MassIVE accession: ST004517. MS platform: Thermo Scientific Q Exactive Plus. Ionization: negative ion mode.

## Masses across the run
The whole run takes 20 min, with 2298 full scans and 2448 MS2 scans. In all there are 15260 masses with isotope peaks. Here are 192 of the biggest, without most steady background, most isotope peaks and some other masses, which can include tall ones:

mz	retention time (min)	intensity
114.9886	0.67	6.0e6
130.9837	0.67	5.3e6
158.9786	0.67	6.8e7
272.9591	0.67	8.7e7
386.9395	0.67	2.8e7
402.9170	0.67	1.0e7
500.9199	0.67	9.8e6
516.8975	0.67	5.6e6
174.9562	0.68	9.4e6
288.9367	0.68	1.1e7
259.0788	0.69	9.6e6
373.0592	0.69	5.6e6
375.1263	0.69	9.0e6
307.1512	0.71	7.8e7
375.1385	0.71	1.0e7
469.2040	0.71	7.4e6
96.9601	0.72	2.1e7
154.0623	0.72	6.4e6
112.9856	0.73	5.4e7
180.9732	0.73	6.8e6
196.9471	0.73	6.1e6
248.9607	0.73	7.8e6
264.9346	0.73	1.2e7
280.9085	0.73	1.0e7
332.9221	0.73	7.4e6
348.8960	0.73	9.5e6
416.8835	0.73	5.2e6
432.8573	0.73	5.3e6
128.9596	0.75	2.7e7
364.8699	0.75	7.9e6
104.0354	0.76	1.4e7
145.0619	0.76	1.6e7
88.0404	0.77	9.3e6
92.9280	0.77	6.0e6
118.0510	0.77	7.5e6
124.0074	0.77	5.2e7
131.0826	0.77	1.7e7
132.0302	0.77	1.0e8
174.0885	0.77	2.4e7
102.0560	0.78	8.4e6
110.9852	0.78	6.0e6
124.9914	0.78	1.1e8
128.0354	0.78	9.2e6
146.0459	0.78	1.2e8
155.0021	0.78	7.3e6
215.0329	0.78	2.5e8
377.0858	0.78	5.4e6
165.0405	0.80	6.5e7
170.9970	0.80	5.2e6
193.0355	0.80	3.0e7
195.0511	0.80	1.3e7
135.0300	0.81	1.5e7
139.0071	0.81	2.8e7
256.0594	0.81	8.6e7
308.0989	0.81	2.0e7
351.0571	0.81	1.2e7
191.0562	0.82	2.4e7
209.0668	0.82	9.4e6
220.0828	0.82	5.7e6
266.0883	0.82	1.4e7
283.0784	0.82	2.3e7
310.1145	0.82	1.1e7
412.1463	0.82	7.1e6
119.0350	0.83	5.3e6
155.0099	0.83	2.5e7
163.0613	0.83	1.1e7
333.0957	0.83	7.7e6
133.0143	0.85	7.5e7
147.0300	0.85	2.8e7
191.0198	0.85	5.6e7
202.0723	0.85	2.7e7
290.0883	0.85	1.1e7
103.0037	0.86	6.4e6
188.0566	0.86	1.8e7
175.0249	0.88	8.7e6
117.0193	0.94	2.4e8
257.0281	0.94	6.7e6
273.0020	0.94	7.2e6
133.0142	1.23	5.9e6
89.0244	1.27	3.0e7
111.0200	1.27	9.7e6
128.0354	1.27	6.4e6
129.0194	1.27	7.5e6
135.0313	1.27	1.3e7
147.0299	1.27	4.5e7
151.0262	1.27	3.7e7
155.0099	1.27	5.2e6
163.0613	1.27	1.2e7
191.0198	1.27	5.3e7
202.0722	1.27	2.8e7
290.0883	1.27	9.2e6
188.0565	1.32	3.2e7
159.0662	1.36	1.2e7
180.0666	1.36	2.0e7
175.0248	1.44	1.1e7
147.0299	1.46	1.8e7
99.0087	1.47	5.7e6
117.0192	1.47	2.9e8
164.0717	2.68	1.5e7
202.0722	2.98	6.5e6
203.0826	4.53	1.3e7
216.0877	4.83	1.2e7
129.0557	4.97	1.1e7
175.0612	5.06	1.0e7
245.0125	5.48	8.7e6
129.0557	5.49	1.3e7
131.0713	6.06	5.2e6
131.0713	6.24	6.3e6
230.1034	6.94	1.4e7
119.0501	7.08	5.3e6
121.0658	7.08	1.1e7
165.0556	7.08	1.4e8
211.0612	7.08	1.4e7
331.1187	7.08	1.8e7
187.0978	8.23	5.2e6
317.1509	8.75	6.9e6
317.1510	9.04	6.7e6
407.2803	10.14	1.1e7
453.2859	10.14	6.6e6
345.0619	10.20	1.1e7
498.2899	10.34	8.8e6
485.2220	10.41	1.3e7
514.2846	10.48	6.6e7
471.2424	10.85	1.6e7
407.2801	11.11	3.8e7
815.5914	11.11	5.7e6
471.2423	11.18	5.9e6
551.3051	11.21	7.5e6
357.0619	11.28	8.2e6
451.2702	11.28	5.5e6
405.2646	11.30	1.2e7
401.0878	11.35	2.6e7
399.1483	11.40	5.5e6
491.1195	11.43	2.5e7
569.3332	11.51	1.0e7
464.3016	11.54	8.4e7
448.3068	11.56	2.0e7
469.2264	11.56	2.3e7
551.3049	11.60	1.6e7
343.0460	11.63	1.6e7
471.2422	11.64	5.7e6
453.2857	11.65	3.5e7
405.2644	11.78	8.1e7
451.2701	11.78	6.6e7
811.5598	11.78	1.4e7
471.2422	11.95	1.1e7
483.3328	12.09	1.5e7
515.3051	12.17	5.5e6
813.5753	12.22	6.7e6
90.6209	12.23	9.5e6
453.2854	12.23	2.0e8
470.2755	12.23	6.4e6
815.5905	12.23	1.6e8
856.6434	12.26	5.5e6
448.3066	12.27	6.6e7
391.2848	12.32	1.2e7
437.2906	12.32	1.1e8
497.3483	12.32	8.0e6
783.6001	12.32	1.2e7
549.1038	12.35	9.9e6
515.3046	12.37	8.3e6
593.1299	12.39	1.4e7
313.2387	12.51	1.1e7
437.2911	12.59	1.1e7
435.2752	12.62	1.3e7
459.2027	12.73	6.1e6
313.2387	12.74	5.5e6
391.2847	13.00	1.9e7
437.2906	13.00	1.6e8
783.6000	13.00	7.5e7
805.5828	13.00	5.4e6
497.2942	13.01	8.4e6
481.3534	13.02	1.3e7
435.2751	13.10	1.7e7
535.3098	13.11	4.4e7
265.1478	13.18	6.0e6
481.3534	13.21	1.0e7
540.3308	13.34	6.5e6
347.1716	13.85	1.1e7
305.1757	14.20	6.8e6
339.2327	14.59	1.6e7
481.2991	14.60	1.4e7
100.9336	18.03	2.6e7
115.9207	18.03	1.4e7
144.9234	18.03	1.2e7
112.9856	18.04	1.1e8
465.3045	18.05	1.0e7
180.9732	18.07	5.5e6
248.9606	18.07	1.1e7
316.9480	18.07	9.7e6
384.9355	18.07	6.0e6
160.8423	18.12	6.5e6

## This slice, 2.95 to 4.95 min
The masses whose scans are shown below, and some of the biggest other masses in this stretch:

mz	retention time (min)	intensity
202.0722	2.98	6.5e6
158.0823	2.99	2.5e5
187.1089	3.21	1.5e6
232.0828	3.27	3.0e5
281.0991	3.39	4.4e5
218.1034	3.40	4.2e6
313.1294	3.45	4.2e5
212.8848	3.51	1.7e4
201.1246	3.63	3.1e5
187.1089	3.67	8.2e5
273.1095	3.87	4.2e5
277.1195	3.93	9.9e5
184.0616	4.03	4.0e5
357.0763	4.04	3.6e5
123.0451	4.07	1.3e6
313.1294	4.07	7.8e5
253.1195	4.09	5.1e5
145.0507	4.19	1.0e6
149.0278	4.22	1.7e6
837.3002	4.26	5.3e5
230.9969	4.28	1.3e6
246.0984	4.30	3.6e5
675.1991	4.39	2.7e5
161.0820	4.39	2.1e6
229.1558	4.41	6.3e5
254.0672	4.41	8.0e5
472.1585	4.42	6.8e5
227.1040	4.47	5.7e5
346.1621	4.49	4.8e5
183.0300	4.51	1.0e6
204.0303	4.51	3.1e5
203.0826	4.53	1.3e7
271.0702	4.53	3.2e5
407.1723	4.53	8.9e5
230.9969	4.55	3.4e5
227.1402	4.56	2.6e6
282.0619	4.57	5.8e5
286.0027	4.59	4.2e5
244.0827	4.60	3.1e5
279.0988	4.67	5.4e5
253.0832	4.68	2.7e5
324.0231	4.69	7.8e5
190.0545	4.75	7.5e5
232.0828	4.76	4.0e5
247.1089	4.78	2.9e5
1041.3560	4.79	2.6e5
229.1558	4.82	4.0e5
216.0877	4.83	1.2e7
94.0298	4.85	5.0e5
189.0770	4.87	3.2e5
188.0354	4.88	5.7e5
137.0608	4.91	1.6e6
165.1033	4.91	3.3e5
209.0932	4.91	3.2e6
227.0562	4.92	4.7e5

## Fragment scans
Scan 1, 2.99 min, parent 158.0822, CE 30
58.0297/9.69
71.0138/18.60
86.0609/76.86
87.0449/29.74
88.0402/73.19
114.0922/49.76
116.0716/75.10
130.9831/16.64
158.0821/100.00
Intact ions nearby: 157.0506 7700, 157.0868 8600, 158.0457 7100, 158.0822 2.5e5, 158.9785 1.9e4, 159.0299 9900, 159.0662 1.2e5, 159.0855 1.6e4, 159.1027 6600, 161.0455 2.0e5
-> The ion is C7H12NO3-. Confidence 1.00.
Peaks: 58.0297 C2H4NO- | 71.0138 C3H3O2- | 86.0609 C4H8NO- | 87.0449 C4H7O2- | 88.0402 C3H6NO2- | 114.0922 C6H12NO- | 116.0716 C5H10NO2- | 158.0821 precursor

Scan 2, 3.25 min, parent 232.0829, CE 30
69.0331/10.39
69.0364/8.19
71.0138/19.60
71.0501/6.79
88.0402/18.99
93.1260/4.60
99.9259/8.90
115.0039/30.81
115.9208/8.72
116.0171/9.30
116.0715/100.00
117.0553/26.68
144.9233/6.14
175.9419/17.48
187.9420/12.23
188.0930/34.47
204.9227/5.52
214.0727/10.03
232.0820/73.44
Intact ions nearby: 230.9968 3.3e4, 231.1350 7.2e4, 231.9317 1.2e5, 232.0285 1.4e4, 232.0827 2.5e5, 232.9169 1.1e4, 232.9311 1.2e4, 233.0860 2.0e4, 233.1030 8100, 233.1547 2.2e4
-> The ion is C9H14NO6-. Confidence 0.98.
Peaks: 71.0138 C3H3O2- | 71.0501 C4H7O- | 88.0402 C3H6NO2- | 115.0039 C4H3O4- | 116.0715 C5H10NO2- | 117.0553 C5H9O3- | 188.0930 C8H14NO4- | 214.0727 C9H12NO5- | 232.0820 precursor

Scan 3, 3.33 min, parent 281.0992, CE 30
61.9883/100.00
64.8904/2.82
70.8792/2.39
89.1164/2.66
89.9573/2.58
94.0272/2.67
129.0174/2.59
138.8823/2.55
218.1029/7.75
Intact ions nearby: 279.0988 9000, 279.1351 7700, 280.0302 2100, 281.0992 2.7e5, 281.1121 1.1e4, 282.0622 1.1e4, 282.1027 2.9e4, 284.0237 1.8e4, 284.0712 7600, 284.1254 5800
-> The ion is C9H17N2O8-. Confidence 0.96.

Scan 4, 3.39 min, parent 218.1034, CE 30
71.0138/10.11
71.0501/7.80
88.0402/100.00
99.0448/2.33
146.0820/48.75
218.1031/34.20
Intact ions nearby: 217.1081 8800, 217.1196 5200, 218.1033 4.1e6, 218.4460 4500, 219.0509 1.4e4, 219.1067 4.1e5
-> Level 2: pantothenic acid | C9H17NO5 | [M-H]- | C(CNC(=O)C(O)C(C)(C)CO)C(=O)O.
Peaks: 71.0138 C3H3O2- | 71.0501 C4H7O- from *C(C)(C)CO | 88.0402 C3H6NO2- | 99.0448 C5H7O2- | 146.0820 C6H12NO3- from *NC(=O)C(O)C(C)(C)CO | 218.1031 precursor

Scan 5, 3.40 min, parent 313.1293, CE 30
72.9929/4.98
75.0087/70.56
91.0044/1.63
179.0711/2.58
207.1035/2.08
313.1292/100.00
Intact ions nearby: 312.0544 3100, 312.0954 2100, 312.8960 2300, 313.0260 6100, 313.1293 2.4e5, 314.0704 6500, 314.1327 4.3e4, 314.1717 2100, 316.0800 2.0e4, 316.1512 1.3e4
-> Likely formula C15H22O7 ([M-H]-, ion C15H21O7-). Confidence 0.74.
Peaks: 72.9929 C2HO3- | 75.0087 C2H3O3- | 313.1292 precursor

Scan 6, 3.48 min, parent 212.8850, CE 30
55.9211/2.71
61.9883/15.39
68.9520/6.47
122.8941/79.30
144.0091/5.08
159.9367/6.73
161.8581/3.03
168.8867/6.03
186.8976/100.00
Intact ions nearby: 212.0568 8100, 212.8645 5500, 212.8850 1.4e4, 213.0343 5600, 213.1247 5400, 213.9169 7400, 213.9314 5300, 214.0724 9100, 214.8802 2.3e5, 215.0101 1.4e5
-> Likely inorganic or metal-containing ion. Confidence 0.80. The spectrum may be mixed.

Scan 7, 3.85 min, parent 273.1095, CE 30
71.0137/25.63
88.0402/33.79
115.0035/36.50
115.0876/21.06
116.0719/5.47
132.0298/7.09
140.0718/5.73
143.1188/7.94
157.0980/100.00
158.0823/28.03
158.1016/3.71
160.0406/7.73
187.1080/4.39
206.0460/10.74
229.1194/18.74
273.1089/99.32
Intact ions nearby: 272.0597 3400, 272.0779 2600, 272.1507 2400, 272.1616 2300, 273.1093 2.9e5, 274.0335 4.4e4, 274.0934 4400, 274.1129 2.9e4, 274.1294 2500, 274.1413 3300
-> The ion is C11H17N2O6-. Confidence 1.00.
Peaks: 71.0137 C3H3O2- | 88.0402 C3H6NO2- | 115.0035 C4H3O4- | 115.0876 C5H11N2O- | 116.0719 C5H10NO2- | 132.0298 C4H6NO4- | 140.0718 C7H10NO2- | 143.1188 C7H15N2O- | 157.0980 C7H13N2O2- | 158.0823 C7H12NO3- | 160.0406 C9H6NO2- | 187.1080 C8H15N2O3- | 206.0460 C10H8NO4- | 229.1194 C10H17N2O4- | 273.1089 precursor

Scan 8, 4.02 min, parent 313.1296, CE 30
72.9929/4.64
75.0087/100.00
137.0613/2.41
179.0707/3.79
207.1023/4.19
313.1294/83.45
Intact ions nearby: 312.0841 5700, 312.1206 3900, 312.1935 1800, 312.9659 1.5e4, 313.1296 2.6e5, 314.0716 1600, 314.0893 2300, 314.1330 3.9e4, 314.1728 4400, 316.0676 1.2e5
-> Likely formula C15H22O7 ([M-H]-, ion C15H21O7-). Confidence 0.74.
Peaks: 72.9929 C2HO3- | 75.0087 C2H3O3- | 207.1023 C12H15O3- | 313.1294 precursor

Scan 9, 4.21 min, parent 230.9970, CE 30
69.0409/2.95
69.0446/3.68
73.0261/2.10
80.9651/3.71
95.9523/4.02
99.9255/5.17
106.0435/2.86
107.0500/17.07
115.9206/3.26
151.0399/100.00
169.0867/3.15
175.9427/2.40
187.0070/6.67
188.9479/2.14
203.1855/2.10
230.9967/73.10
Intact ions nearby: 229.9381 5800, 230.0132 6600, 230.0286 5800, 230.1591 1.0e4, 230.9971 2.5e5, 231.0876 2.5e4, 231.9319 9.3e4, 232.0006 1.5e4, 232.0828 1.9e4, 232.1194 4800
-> Likely formula C8H8O6S ([M-H]-, ion C8H7O6S-). Confidence 0.97.
Ranked candidates for C8H8O6S [M-H]-: 2-[4-(sulfooxy)phenyl]acetic acid, O=C(O)Cc1ccc(OS(=O)(=O)O)cc1 0.29 | 3-Hydroxyphenylaceitic acid sulfate, O=C(O)Cc1cccc(OS(=O)(=O)O)c1 0.04 | something else 0.67
Peaks: 107.0500 C7H7O- | 151.0399 C8H7O3- | 187.0070 C7H7O4S- | 230.9967 precursor

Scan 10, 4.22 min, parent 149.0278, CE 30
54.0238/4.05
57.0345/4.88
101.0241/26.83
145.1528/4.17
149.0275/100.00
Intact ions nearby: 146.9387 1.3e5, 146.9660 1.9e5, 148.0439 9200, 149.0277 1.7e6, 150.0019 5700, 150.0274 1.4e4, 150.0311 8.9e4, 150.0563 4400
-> Likely formula C5H10O3S ([M-H]-, ion C5H9O3S-). Confidence 0.98.
Ranked candidates for C5H10O3S [M-H]-: 2-hydroxy-4-(methylthio)butanoate, CSCCC(O)C(=O)O 0.48 | something else 0.52
Peaks: 57.0345 C3H5O- | 101.0241 C4H5O3- | 149.0275 precursor

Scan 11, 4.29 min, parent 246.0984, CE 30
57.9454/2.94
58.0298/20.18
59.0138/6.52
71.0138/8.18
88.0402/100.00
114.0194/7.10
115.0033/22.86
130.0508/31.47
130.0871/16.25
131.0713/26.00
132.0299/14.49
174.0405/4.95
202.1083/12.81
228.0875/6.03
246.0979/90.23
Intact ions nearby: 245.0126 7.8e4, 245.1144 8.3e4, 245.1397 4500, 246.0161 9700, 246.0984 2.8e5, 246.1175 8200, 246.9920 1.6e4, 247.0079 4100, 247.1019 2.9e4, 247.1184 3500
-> Likely formula C10H17NO6 ([M-H]-, ion C10H16NO6-). Confidence 1.00. Class: Carboxylic acids and derivatives.
Ranked candidates for C10H17NO6 [M-H]-: CCCC(O)CC(=O)NC(CC(=O)O)C(=O)O (in silico) 0.20 | CC(C)C(O)CC(=O)NC(CC(=O)O)C(=O)O (in silico) 0.03 | something else 0.77
Peaks: 58.0298 C2H4NO- | 59.0138 C2H3O2- | 71.0138 C3H3O2- | 88.0402 C3H6NO2- | 114.0194 C4H4NO3- | 115.0033 C4H3O4- | 130.0508 C5H8NO3- | 130.0871 C6H12NO2- | 131.0713 C6H11O3- | 132.0299 C4H6NO4- | 174.0405 C6H8NO5- | 202.1083 C9H16NO4- | 228.0875 C10H14NO5- | 246.0979 precursor

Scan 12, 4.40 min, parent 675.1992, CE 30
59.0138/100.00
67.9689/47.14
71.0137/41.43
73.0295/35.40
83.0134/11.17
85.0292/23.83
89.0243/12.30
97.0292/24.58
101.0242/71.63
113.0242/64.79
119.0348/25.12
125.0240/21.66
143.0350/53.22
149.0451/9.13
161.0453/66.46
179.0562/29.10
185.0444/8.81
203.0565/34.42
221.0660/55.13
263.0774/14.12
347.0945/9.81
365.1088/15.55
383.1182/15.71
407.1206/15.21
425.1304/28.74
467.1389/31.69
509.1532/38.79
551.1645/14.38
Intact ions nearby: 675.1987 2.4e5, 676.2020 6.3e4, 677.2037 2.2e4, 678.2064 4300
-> The ion is C25H39O21-. Confidence 0.97. Class: Organooxygen compounds.
Peaks: 59.0138 C2H3O2- | 71.0137 C3H3O2- | 73.0295 C3H5O2- | 83.0134 C4H3O2- | 85.0292 C4H5O2- | 89.0243 C3H5O3- | 97.0292 C5H5O2- | 101.0242 C4H5O3- | 113.0242 C5H5O3- | 119.0348 C4H7O4- | 125.0240 C6H5O3- | 143.0350 C6H7O4- | 149.0451 C5H9O5- | 161.0453 C6H9O5- | 179.0562 C6H11O6- | 185.0444 C8H9O5- | 203.0565 C8H11O6- | 221.0660 C8H13O7- | 263.0774 C10H15O8- | 365.1088 C14H21O11- | 383.1182 C14H23O12- | 425.1304 C16H25O13- | 467.1389 C18H27O14-

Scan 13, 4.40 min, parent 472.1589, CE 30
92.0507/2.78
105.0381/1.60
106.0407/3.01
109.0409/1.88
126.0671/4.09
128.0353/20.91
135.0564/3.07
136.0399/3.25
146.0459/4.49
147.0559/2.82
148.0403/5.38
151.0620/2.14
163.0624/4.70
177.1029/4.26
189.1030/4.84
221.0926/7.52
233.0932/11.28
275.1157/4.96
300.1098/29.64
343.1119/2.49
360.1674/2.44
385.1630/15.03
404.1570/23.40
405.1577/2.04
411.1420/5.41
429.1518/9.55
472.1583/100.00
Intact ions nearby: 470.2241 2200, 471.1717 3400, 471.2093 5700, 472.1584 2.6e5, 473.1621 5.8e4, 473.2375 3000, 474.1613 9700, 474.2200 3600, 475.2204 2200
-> Likely formula C20H23N7O7 ([M-H]-, ion C20H22N7O7-). Confidence 0.99.
Ranked candidates for C20H23N7O7 [M-H]-: N=c1nc(O)c2c([nH]1)N=CC(CNc1ccc(C(=O)NC(CCC(=O)O)C(=O)O)cc1)N2CO 0.14 | CN1C(=O)c2nc(N)nc(=O)n2CC1CNc1ccc(C(=O)NC(CCC(=O)O)C(=O)O)cc1 0.07 | Nc1nc(O)c2c(n1)NC(CNc1ccc(C(=O)NC(CCC(=O)O)C(=O)O)cc1)CN2C=O 0.04 | something else 0.75
Peaks: 92.0507 C6H6N- | 106.0407 C5H4N3- | 109.0409 C5H5N2O- | 126.0671 C5H8N3O- | 128.0353 C5H6NO3- | 135.0564 C7H7N2O- | 136.0399 C7H6NO2- | 146.0459 C5H8NO4- | 147.0559 C8H7N2O- | 148.0403 C8H6NO2- | 163.0624 C7H7N4O- | 177.1029 C10H13N2O- | 189.1030 C11H13N2O- | 221.0926 C11H13N2O3- | 233.0932 C12H13N2O3- | 300.1098 C14H14N5O3- | 360.1674 C17H22N5O4- | 385.1630 C18H21N6O4- | 404.1570 C18H22N5O6- | 411.1420 C19H19N6O5- | 429.1518 C19H21N6O6- | 472.1583 precursor

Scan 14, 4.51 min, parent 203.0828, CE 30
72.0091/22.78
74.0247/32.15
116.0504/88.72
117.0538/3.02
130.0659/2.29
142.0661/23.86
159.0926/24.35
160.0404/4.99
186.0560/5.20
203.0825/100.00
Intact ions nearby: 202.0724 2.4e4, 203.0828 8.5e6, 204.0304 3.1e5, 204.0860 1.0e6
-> C11H12N2O2, seen as [M-H]-. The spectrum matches Tryptophan, NC(Cc1c[nH]c2ccccc12)C(=O)O (MSI level 2).
Peaks: 72.0091 C2H2NO2- | 74.0247 C2H4NO2- glycinate | 116.0504 C8H6N- from *c1c[nH]c2ccccc12 | 130.0659 C9H8N- from *Cc1c[nH]c2ccccc12 | 142.0661 C10H8N- | 159.0926 C10H11N2- | 186.0560 C11H8NO2- | 203.0825 precursor

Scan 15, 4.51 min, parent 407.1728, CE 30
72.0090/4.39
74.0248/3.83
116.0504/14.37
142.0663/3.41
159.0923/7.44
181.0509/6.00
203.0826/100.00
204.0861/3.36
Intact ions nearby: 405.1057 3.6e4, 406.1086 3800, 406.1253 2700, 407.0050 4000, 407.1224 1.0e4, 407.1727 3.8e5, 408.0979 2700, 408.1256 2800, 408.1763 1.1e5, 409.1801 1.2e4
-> Elutes with scan 14, and together they fit one molecule, C11H12N2O2, as [M-H]- there and [2M-H]- here. That would make the ion C22H23N4O4-.
Peaks: 72.0090 C2H2NO2- | 116.0504 C8H6N- | 159.0923 C10H11N2- | 203.0826 C11H11N2O2-

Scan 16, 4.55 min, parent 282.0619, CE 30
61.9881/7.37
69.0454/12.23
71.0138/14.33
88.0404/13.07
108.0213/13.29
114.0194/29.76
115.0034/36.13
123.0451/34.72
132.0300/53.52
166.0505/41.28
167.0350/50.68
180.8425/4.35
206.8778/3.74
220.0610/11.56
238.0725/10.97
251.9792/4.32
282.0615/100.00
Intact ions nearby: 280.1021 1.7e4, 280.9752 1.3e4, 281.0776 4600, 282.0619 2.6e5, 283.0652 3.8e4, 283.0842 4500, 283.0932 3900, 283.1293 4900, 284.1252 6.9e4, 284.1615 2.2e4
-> The ion is C12H12NO7-. Confidence 1.00.
Peaks: 71.0138 C3H3O2- | 88.0404 C3H6NO2- | 108.0213 C6H4O2-• | 114.0194 C4H4NO3- | 115.0034 C4H3O4- | 123.0451 C7H7O2- | 132.0300 C4H6NO4- | 166.0505 C8H8NO3- | 167.0350 C8H7O4- | 220.0610 C11H10NO4- | 238.0725 C11H12NO5- | 282.0615 precursor

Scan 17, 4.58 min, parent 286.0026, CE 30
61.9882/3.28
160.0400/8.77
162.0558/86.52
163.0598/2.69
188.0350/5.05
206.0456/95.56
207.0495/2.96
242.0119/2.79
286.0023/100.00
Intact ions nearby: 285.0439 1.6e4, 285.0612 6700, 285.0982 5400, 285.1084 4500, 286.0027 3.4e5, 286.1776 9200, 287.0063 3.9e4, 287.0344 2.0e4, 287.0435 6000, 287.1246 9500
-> Likely formula C10H9NO7S ([M-H]-, ion C10H8NO7S-). Confidence 0.99.
Peaks: 160.0400 C9H6NO2- | 162.0558 C9H8NO2- | 188.0350 C10H6NO3- | 206.0456 C10H8NO4- | 286.0023 precursor

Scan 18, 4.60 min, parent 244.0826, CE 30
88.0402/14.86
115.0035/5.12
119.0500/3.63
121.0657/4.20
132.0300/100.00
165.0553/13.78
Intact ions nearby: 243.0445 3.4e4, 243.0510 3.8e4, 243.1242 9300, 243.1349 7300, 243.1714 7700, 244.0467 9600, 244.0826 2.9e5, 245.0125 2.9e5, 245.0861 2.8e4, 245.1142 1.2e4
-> Likely formula C10H15NO6 ([M-H]-, ion C10H14NO6-). Confidence 0.90.
Peaks: 88.0402 C3H6NO2- | 115.0035 C4H3O4- | 121.0657 C8H9O- | 132.0300 C4H6NO4- | 165.0553 C9H9O3-

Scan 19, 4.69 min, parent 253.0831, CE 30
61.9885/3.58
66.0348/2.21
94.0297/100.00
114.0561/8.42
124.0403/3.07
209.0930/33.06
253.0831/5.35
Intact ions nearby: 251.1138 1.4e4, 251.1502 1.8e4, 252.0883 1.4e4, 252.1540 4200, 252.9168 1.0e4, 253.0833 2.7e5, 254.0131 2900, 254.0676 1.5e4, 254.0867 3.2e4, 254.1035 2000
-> Likely formula C11H14N2O5 ([M-H]-, ion C11H13N2O5-). Confidence 0.95.
Peaks: 94.0297 C5H4NO- | 114.0561 C5H8NO2- | 209.0930 C10H13N2O3- | 253.0831 precursor

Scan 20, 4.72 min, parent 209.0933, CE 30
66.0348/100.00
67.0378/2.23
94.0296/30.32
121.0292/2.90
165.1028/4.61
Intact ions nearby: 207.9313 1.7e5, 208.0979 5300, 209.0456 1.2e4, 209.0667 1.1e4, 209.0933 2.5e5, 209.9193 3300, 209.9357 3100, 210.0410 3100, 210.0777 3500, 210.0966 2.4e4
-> The ion is C10H13N2O3-. Confidence 0.99.
Peaks: 66.0348 C4H4N- | 94.0296 C5H4NO- | 165.1028 C9H13N2O-

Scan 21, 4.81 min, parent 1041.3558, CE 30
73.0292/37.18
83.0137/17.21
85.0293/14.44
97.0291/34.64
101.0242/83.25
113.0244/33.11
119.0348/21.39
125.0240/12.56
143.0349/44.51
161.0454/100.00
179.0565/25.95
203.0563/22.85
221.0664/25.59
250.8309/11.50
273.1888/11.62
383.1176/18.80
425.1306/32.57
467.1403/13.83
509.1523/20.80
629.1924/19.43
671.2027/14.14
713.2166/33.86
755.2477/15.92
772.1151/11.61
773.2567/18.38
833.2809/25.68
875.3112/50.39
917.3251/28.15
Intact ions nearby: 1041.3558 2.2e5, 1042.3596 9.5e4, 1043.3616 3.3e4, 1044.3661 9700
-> No confident match or formula.

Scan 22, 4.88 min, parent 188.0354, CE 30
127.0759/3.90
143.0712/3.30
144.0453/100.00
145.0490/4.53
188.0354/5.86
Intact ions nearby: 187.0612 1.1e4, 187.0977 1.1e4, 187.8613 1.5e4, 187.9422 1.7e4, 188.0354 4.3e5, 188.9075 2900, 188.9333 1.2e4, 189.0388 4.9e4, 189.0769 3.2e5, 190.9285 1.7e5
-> Likely formula C10H7NO3 ([M-H]-, ion C10H6NO3-). Confidence 0.99.
Ranked candidates for C10H7NO3 [M-H]-: Kynurenic acid, O=C(O)c1cc(=O)c2ccccc2[nH]1 0.36 | 4-oxo-1H-quinoline-3-carboxylic acid, O=C(O)c1cnc2ccccc2c1O 0.04 | something else 0.60
Peaks: 144.0453 C9H6NO- | 188.0354 precursor

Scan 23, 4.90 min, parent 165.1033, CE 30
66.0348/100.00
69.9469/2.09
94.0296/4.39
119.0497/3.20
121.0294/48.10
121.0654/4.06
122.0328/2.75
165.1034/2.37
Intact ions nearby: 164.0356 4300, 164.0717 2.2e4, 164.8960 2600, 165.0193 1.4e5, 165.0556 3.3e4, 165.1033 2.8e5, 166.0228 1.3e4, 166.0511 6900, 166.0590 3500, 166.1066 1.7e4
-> Likely formula C9H14N2O ([M-H]-, ion C9H13N2O-). Confidence 0.97.
Peaks: 66.0348 C4H4N- | 94.0296 C5H4NO- | 121.0654 C8H9O- | 165.1034 precursor

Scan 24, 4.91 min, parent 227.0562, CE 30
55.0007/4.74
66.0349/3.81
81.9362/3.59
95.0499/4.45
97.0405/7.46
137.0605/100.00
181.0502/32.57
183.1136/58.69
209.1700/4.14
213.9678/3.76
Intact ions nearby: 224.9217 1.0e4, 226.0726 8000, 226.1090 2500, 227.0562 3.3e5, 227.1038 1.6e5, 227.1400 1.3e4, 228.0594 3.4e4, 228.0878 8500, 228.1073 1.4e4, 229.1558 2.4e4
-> The ion is C10H11O6-. Confidence 1.00.
Peaks: 95.0499 C6H7O- | 137.0605 C8H9O2- | 181.0502 C9H9O4-

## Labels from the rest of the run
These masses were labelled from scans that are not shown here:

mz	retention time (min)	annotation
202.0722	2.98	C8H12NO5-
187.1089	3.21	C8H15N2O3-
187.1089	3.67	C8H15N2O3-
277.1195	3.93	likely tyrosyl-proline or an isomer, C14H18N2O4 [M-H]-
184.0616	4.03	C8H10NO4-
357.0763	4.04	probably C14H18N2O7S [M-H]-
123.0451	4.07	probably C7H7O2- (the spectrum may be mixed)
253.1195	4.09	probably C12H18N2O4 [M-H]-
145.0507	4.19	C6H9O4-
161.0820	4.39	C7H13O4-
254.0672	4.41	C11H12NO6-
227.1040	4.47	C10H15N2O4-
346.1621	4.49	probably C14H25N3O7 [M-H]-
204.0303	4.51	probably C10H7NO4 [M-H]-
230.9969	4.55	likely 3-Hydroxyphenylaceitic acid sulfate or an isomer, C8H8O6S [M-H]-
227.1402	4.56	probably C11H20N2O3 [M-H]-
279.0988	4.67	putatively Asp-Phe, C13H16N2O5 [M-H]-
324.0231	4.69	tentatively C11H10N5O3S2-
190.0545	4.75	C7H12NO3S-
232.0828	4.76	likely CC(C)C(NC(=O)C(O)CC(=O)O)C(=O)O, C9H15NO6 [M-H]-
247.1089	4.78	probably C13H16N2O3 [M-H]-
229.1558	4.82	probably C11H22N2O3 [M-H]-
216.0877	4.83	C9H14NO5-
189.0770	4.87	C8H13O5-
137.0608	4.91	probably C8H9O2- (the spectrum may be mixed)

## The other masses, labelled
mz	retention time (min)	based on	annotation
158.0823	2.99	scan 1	C7H12NO3-
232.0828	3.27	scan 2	C9H14NO6-
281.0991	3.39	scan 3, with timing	probably [M+NO3]- of the molecule that gives 218.1034 (putatively pantothenic acid)
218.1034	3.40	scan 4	putatively pantothenic acid, C9H17NO5 [M-H]-
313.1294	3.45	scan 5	probably C15H22O7 [M-H]-
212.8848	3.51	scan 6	probably an inorganic or metal-containing ion
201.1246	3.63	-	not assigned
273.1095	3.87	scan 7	C11H17N2O6-
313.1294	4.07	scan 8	probably C15H22O7 [M-H]-
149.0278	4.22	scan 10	probably C5H10O3S [M-H]-
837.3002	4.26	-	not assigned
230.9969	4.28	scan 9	probably C8H8O6S [M-H]-
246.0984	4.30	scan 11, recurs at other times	probably C10H17NO6 [M-H]- (perhaps background, or a peak's tail)
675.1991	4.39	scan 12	C25H39O21-
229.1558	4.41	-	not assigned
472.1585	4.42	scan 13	probably C20H23N7O7 [M-H]-
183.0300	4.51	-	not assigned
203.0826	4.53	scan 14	putatively Tryptophan, C11H12N2O2 [M-H]-
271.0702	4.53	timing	probably [M-H+HCOONa]- of the molecule that gives 203.0826 (putatively Tryptophan)
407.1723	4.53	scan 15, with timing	probably [2M-H]- of the molecule that gives 203.0826 (putatively Tryptophan)
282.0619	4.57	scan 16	C12H12NO7-
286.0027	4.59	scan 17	probably C10H9NO7S [M-H]-
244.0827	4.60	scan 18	probably C10H15NO6 [M-H]-
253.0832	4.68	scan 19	probably C11H14N2O5 [M-H]-
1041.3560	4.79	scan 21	not assigned
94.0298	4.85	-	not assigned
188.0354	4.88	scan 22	probably C10H7NO3 [M-H]-
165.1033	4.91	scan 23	probably C9H14N2O [M-H]-
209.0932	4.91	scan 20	C10H13N2O3-
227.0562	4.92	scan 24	C10H11O6-

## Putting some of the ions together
- At 3.40 min, 2 masses probably come from one molecule, putatively pantothenic acid (C9H17NO5): 218.1034 [M-H]- and 281.0991 [M+NO3]-.
- At 4.53 min, 3 masses probably come from one molecule, putatively Tryptophan (C11H12N2O2): 203.0826 [M-H]-, 271.0702 [M-H+HCOONa]- and 407.1723 [2M-H]-.